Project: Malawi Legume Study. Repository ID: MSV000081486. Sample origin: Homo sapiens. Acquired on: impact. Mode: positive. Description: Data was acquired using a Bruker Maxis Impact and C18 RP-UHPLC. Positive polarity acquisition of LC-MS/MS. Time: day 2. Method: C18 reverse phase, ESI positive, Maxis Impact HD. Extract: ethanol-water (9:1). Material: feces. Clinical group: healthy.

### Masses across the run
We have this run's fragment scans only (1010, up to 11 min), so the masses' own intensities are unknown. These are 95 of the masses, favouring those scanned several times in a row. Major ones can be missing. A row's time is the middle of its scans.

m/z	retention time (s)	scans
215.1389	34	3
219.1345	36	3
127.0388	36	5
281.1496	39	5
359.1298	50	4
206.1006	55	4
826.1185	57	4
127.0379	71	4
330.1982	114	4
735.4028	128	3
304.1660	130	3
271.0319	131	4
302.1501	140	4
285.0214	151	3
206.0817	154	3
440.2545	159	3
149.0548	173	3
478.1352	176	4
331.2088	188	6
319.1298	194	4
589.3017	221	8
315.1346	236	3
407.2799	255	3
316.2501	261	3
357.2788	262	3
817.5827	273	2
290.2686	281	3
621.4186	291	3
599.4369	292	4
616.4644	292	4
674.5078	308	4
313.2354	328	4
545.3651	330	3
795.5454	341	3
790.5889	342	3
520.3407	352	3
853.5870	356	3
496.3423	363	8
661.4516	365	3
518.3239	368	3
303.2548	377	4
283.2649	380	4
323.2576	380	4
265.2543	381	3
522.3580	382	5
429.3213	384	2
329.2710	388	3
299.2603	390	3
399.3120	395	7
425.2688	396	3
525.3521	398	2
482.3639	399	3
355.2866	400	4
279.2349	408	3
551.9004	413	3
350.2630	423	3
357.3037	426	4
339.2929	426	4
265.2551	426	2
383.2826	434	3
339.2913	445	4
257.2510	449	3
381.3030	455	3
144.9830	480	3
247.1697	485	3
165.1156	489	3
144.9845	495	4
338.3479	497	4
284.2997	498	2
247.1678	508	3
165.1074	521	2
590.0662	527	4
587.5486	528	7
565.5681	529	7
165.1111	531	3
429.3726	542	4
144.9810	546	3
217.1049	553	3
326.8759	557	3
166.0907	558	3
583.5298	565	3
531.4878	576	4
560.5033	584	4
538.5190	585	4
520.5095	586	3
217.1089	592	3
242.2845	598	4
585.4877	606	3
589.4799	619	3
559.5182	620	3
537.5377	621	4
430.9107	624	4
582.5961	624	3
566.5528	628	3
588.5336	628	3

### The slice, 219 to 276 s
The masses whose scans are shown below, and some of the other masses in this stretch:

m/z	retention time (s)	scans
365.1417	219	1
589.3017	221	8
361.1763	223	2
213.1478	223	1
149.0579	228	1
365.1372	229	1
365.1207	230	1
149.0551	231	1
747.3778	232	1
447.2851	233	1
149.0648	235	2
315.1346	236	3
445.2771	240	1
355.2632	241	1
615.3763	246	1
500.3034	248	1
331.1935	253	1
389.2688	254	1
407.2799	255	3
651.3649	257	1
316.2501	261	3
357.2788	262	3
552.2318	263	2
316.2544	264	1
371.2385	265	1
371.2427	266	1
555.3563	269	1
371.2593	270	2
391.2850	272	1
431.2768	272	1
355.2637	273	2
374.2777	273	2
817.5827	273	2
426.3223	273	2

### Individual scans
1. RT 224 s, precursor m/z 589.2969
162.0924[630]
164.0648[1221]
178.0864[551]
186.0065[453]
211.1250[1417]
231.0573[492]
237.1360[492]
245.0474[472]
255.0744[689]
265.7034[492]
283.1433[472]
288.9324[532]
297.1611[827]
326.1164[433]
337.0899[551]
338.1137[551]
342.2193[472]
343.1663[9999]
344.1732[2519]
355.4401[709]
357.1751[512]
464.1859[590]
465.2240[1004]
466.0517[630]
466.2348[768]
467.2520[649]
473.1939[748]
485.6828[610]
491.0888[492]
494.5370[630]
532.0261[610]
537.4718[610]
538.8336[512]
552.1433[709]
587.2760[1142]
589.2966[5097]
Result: Ion formula probably C33H39N4O6+. What was isolated is the M+2 isotope of that ion.

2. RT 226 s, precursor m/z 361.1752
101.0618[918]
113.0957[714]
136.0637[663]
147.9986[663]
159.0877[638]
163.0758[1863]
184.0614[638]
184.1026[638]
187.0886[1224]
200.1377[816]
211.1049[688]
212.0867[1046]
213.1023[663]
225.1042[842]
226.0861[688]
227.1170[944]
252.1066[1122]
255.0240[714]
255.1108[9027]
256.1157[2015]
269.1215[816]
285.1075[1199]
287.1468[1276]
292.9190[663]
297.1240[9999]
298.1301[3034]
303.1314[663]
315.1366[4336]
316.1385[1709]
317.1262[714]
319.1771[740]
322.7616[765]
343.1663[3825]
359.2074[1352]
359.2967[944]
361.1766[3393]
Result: Ion formula probably C19H25N2O5+.
Ranked candidates for C19H24N2O5 [M+H]+: 0.40 CCOC(=O)C(=NO)C1=NC2(CCCC2)Cc2cc(OC)c(OC)cc21 | 0.05 CCOC(=O)c1cnc2c(OC)cccc2c1NCCCCCC(=O)O | 0.55 none of these
Assigned peaks: 361.1766 precursor | 343.1663 C19H23N2O4+ (H2O lost) | 315.1366 C17H19N2O4+ (C2H6O lost) | 297.1240 C17H17N2O3+ | 227.1170 C14H15N2O+ | 226.0861 C14H12NO2+ | 213.1023 C13H13N2O+ | 184.0614 C8H10NO4+ | 163.0758 C10H11O2+ | 113.0957 C7H13O+

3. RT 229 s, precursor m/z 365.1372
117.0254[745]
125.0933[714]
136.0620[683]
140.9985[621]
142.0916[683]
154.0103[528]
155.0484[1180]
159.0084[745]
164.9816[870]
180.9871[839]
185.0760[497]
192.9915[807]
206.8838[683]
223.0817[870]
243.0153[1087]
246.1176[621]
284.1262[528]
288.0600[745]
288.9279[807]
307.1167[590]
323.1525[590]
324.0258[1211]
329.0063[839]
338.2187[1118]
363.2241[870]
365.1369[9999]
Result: Composition C20H22NaO5+; not identified further. This ion alone may not settle the call.

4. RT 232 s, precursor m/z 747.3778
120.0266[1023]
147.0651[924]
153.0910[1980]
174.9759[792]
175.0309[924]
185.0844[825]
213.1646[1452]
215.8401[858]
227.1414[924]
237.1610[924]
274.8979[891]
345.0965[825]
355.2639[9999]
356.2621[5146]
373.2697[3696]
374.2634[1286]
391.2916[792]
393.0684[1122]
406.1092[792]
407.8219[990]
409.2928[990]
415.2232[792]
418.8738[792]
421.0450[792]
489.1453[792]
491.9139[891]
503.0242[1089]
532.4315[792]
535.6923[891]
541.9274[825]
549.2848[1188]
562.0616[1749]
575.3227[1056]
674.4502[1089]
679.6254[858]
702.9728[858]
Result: C36H59O16+; most likely C36H58O16 as [M+H]+. No structure assigned.

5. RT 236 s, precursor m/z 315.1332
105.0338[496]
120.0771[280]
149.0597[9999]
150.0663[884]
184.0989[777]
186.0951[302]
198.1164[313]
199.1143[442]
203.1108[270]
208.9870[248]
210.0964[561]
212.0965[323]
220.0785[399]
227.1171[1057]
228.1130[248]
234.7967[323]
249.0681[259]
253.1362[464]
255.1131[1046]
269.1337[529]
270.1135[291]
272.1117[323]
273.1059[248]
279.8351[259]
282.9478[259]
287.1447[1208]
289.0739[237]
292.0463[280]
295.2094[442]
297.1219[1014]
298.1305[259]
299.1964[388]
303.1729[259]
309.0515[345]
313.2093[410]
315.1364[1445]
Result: C17H19N2O4+; most likely C17H18N2O4 as [M+H]+. No structure assigned. This scan alone may not settle the call.
Assigned peaks: 315.1364 precursor | 297.1219 C17H17N2O3+ (H2O lost) | 255.1131 C15H15N2O2+ (C2H4O2 lost) | 227.1171 C14H15N2O+ (C3H4O3 lost) | 149.0597 C9H9O2+ | 105.0338 C7H5O+

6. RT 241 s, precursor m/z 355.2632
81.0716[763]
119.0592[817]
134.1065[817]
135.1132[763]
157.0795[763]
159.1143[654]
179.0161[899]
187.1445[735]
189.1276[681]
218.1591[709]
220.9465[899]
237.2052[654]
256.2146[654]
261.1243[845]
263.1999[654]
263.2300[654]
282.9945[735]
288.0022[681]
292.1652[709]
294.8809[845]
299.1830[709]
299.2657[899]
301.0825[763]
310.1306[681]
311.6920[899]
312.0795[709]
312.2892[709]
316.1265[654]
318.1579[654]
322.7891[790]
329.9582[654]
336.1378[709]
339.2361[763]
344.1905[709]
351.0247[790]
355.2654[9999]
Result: Ion formula probably C24H35O2+. This scan alone may not settle the call.

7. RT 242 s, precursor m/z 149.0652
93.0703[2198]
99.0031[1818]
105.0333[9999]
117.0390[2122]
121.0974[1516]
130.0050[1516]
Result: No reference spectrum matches. Formula: undetermined. Precursor loses CH4O to 117.0390.

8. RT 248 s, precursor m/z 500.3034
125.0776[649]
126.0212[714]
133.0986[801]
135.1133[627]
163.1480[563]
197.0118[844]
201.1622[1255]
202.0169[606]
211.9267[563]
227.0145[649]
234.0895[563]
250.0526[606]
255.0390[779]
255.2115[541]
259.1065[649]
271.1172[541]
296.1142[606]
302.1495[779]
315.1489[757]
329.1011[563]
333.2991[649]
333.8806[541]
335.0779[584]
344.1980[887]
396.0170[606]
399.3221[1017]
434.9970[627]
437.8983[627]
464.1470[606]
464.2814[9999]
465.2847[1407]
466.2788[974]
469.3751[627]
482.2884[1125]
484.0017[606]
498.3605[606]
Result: [M+H]+ of C26H45NO6S; best candidate, uncertain: Taurodeoxycholic acid, CC(CCC(=O)NCCS(=O)(=O)O)C1CCC2C3CCC4CC(O)CCC4(C)C3CC(O)C12C. Class: Steroids and steroid derivatives.
Ranked candidates for C26H45NO6S [M+H]+: 0.56 Taurodeoxycholic acid, CC(CCC(=O)NCCS(=O)(=O)O)C1CCC2C3CCC4CC(O)CCC4(C)C3CC(O)C12C | 0.08 CC(CCC(=O)NCCS(=O)(=O)O)C1CCC2C1C(C)CC1C2C(O)CC2CC(O)CCC21C | 0.04 Taurochenodeoxycholic acid, CC(CCC(=O)NCCS(=O)(=O)O)C1CCC2C3C(O)CC4CC(O)CCC4(C)C3CCC12C | 0.32 none of these
Assigned peaks: 464.2814 C26H42NO4S+ (2 H2O lost) | 333.2991 C19H41O4+ | 255.2115 C19H27+ | 250.0526 C12H12NO3S+ | 202.0169 C7H8NO4S+ | 201.1622 C15H21+ | 197.0118 C5H9O6S+ | 163.1480 C12H19+ | 126.0212 C2H8NO3S+

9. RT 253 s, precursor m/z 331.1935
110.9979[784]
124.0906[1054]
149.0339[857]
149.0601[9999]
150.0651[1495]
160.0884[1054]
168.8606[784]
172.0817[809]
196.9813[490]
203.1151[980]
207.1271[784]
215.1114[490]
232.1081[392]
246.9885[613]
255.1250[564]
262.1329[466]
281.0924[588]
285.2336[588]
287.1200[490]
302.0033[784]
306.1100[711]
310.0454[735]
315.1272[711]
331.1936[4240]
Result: Composition C20H27O4+; not identified further. This scan alone may not settle the call.
Assigned peaks: 331.1936 precursor | 149.0601 C9H9O2+

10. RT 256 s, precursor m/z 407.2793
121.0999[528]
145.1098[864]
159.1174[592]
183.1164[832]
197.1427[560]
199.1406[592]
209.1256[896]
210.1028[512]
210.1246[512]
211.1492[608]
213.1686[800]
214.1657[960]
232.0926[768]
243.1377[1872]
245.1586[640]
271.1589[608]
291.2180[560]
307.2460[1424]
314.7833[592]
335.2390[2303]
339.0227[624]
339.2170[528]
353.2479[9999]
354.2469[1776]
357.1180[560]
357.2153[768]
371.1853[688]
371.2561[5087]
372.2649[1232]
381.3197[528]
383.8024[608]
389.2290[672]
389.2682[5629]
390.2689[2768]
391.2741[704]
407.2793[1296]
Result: Composition C24H39O5+; not identified further. This scan alone may not settle the call.
Assigned peaks: 407.2793 precursor | 389.2682 C24H37O4+ (H2O lost) | 371.2561 C24H35O3+ (2 H2O lost) | 353.2479 C24H33O2+ (3 H2O lost) | 339.2170 C19H31O5+ (C5H8 lost) | 335.2390 C24H31O+ | 307.2460 C16H35O5+ | 291.2180 C15H31O5+ | 211.1492 C16H19+ | 183.1164 C14H15+ | 159.1174 C12H15+

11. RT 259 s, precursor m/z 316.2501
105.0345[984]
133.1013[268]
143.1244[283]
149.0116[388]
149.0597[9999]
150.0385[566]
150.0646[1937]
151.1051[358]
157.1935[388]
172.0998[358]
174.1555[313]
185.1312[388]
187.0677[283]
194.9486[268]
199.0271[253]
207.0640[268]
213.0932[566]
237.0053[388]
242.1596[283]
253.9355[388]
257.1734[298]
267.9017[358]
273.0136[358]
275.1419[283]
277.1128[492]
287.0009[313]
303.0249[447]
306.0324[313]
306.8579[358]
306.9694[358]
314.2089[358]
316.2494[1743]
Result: Composition C17H34NO4+; not identified further. This scan alone may not settle the call.
Assigned peaks: 316.2494 precursor | 149.0597 C9H9O2+ | 105.0345 C7H5O+

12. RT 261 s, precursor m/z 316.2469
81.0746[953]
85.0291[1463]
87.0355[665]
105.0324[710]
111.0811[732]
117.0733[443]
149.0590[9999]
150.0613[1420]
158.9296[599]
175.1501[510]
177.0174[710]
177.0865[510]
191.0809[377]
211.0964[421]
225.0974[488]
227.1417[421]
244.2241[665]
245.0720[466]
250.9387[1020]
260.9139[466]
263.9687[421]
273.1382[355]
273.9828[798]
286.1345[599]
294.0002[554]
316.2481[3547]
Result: Composition C17H34NO4+; not identified further. Class: Fatty Acyls. This scan alone may not settle the call.
Assigned peaks: 316.2481 precursor | 149.0590 C9H9O2+ | 111.0811 C7H11O+ | 105.0324 C7H5O+ | 85.0291 C4H5O2+

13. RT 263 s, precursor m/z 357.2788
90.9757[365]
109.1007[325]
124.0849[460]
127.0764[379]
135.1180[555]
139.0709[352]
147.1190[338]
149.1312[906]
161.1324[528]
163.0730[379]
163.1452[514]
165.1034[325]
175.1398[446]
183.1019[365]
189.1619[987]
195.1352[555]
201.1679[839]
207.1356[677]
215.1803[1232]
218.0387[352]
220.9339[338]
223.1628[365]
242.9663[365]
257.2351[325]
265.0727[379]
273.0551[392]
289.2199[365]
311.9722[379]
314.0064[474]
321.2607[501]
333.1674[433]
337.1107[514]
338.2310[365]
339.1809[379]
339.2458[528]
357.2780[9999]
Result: Ion formula probably C24H37O2+.

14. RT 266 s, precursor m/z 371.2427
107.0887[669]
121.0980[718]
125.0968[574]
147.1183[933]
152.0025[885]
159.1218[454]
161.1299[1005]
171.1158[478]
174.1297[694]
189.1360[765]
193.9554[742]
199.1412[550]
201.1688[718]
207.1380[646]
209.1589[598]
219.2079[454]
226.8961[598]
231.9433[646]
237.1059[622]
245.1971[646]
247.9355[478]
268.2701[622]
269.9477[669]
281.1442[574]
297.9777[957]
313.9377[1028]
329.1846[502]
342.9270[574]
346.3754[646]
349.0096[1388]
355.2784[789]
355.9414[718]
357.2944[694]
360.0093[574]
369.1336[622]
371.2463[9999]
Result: Ion formula probably C20H35O6+.

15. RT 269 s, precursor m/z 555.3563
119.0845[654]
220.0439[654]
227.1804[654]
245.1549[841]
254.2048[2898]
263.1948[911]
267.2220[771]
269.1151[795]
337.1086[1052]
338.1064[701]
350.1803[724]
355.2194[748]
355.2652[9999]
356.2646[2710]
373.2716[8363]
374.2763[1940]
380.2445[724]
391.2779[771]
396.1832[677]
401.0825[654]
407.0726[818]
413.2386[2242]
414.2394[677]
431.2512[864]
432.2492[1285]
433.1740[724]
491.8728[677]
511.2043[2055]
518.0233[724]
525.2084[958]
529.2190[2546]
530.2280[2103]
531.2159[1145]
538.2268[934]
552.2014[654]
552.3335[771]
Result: Ion formula probably C30H51O9+. This scan alone may not settle the call. Much of the strong signal is not assigned to this ion.

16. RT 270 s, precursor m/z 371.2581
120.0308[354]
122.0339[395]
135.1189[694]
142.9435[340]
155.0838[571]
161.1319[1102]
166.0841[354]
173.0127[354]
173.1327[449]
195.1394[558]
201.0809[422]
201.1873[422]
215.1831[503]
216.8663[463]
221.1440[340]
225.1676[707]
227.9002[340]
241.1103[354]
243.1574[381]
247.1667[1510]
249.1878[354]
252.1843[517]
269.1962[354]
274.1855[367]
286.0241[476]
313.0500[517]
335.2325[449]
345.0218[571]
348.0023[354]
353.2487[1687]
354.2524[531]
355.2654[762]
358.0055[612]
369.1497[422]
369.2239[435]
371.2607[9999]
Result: Composition C24H35O3+; not identified further.

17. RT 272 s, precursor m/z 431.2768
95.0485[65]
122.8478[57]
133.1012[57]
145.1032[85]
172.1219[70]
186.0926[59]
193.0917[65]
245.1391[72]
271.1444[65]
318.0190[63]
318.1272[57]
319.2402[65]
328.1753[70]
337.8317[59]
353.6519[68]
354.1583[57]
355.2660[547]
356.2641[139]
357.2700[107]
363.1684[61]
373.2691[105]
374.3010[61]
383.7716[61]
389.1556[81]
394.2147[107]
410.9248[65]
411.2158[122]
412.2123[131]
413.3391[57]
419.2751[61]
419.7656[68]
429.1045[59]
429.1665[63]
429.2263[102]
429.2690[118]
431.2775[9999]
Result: Ion formula probably C24H40NaO5+.

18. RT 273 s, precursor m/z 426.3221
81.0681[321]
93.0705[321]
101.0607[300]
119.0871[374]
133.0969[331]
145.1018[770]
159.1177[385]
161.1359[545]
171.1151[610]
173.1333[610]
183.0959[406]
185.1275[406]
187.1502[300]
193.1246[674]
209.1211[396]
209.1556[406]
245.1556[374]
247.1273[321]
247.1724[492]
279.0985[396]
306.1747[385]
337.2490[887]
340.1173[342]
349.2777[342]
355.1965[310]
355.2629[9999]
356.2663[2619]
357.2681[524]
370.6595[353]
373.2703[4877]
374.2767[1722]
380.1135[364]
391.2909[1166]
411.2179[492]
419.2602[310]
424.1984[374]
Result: Composition C24H44NO5+; not identified further. This scan alone may not settle the call.

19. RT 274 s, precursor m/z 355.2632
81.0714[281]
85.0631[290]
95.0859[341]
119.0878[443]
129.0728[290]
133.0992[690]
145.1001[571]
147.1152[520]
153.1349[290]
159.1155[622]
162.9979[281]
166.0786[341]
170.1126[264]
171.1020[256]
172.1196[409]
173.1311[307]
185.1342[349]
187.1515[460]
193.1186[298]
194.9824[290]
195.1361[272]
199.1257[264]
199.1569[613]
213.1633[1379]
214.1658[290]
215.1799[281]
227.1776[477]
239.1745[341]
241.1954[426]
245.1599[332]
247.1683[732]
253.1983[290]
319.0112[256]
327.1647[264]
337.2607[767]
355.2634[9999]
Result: Ion formula probably C24H35O2+.

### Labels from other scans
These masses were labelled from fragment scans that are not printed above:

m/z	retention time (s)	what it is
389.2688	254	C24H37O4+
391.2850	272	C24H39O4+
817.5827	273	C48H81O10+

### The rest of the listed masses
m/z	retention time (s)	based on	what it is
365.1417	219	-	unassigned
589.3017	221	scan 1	perhaps an isotope peak of C33H39N4O6+
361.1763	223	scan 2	tentatively C19H25N2O5+
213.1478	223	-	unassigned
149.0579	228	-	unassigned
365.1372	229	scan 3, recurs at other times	probably C20H22NaO5+ (perhaps background, or a peak's tail)
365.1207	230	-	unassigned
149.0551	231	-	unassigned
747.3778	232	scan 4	probably C36H58O16 [M+H]+
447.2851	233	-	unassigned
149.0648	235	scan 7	unassigned
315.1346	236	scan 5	probably C17H18N2O4 [M+H]+
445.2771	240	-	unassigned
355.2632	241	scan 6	tentatively C24H35O2+
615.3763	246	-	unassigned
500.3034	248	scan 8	tentatively Taurodeoxycholic acid, C26H45NO6S [M+H]+
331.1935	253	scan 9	probably C20H27O4+
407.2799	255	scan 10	probably C24H39O5+
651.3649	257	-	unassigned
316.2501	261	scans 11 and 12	probably C17H34NO4+
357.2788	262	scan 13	tentatively C24H37O2+
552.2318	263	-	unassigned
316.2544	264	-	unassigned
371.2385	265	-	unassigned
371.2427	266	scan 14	tentatively C20H35O6+
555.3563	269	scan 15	tentatively C30H51O9+ (the spectrum may be mixed)
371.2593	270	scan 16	probably C24H35O3+
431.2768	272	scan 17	tentatively C24H40NaO5+
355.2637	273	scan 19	tentatively C24H35O2+
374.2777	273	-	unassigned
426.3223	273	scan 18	probably C24H44NO5+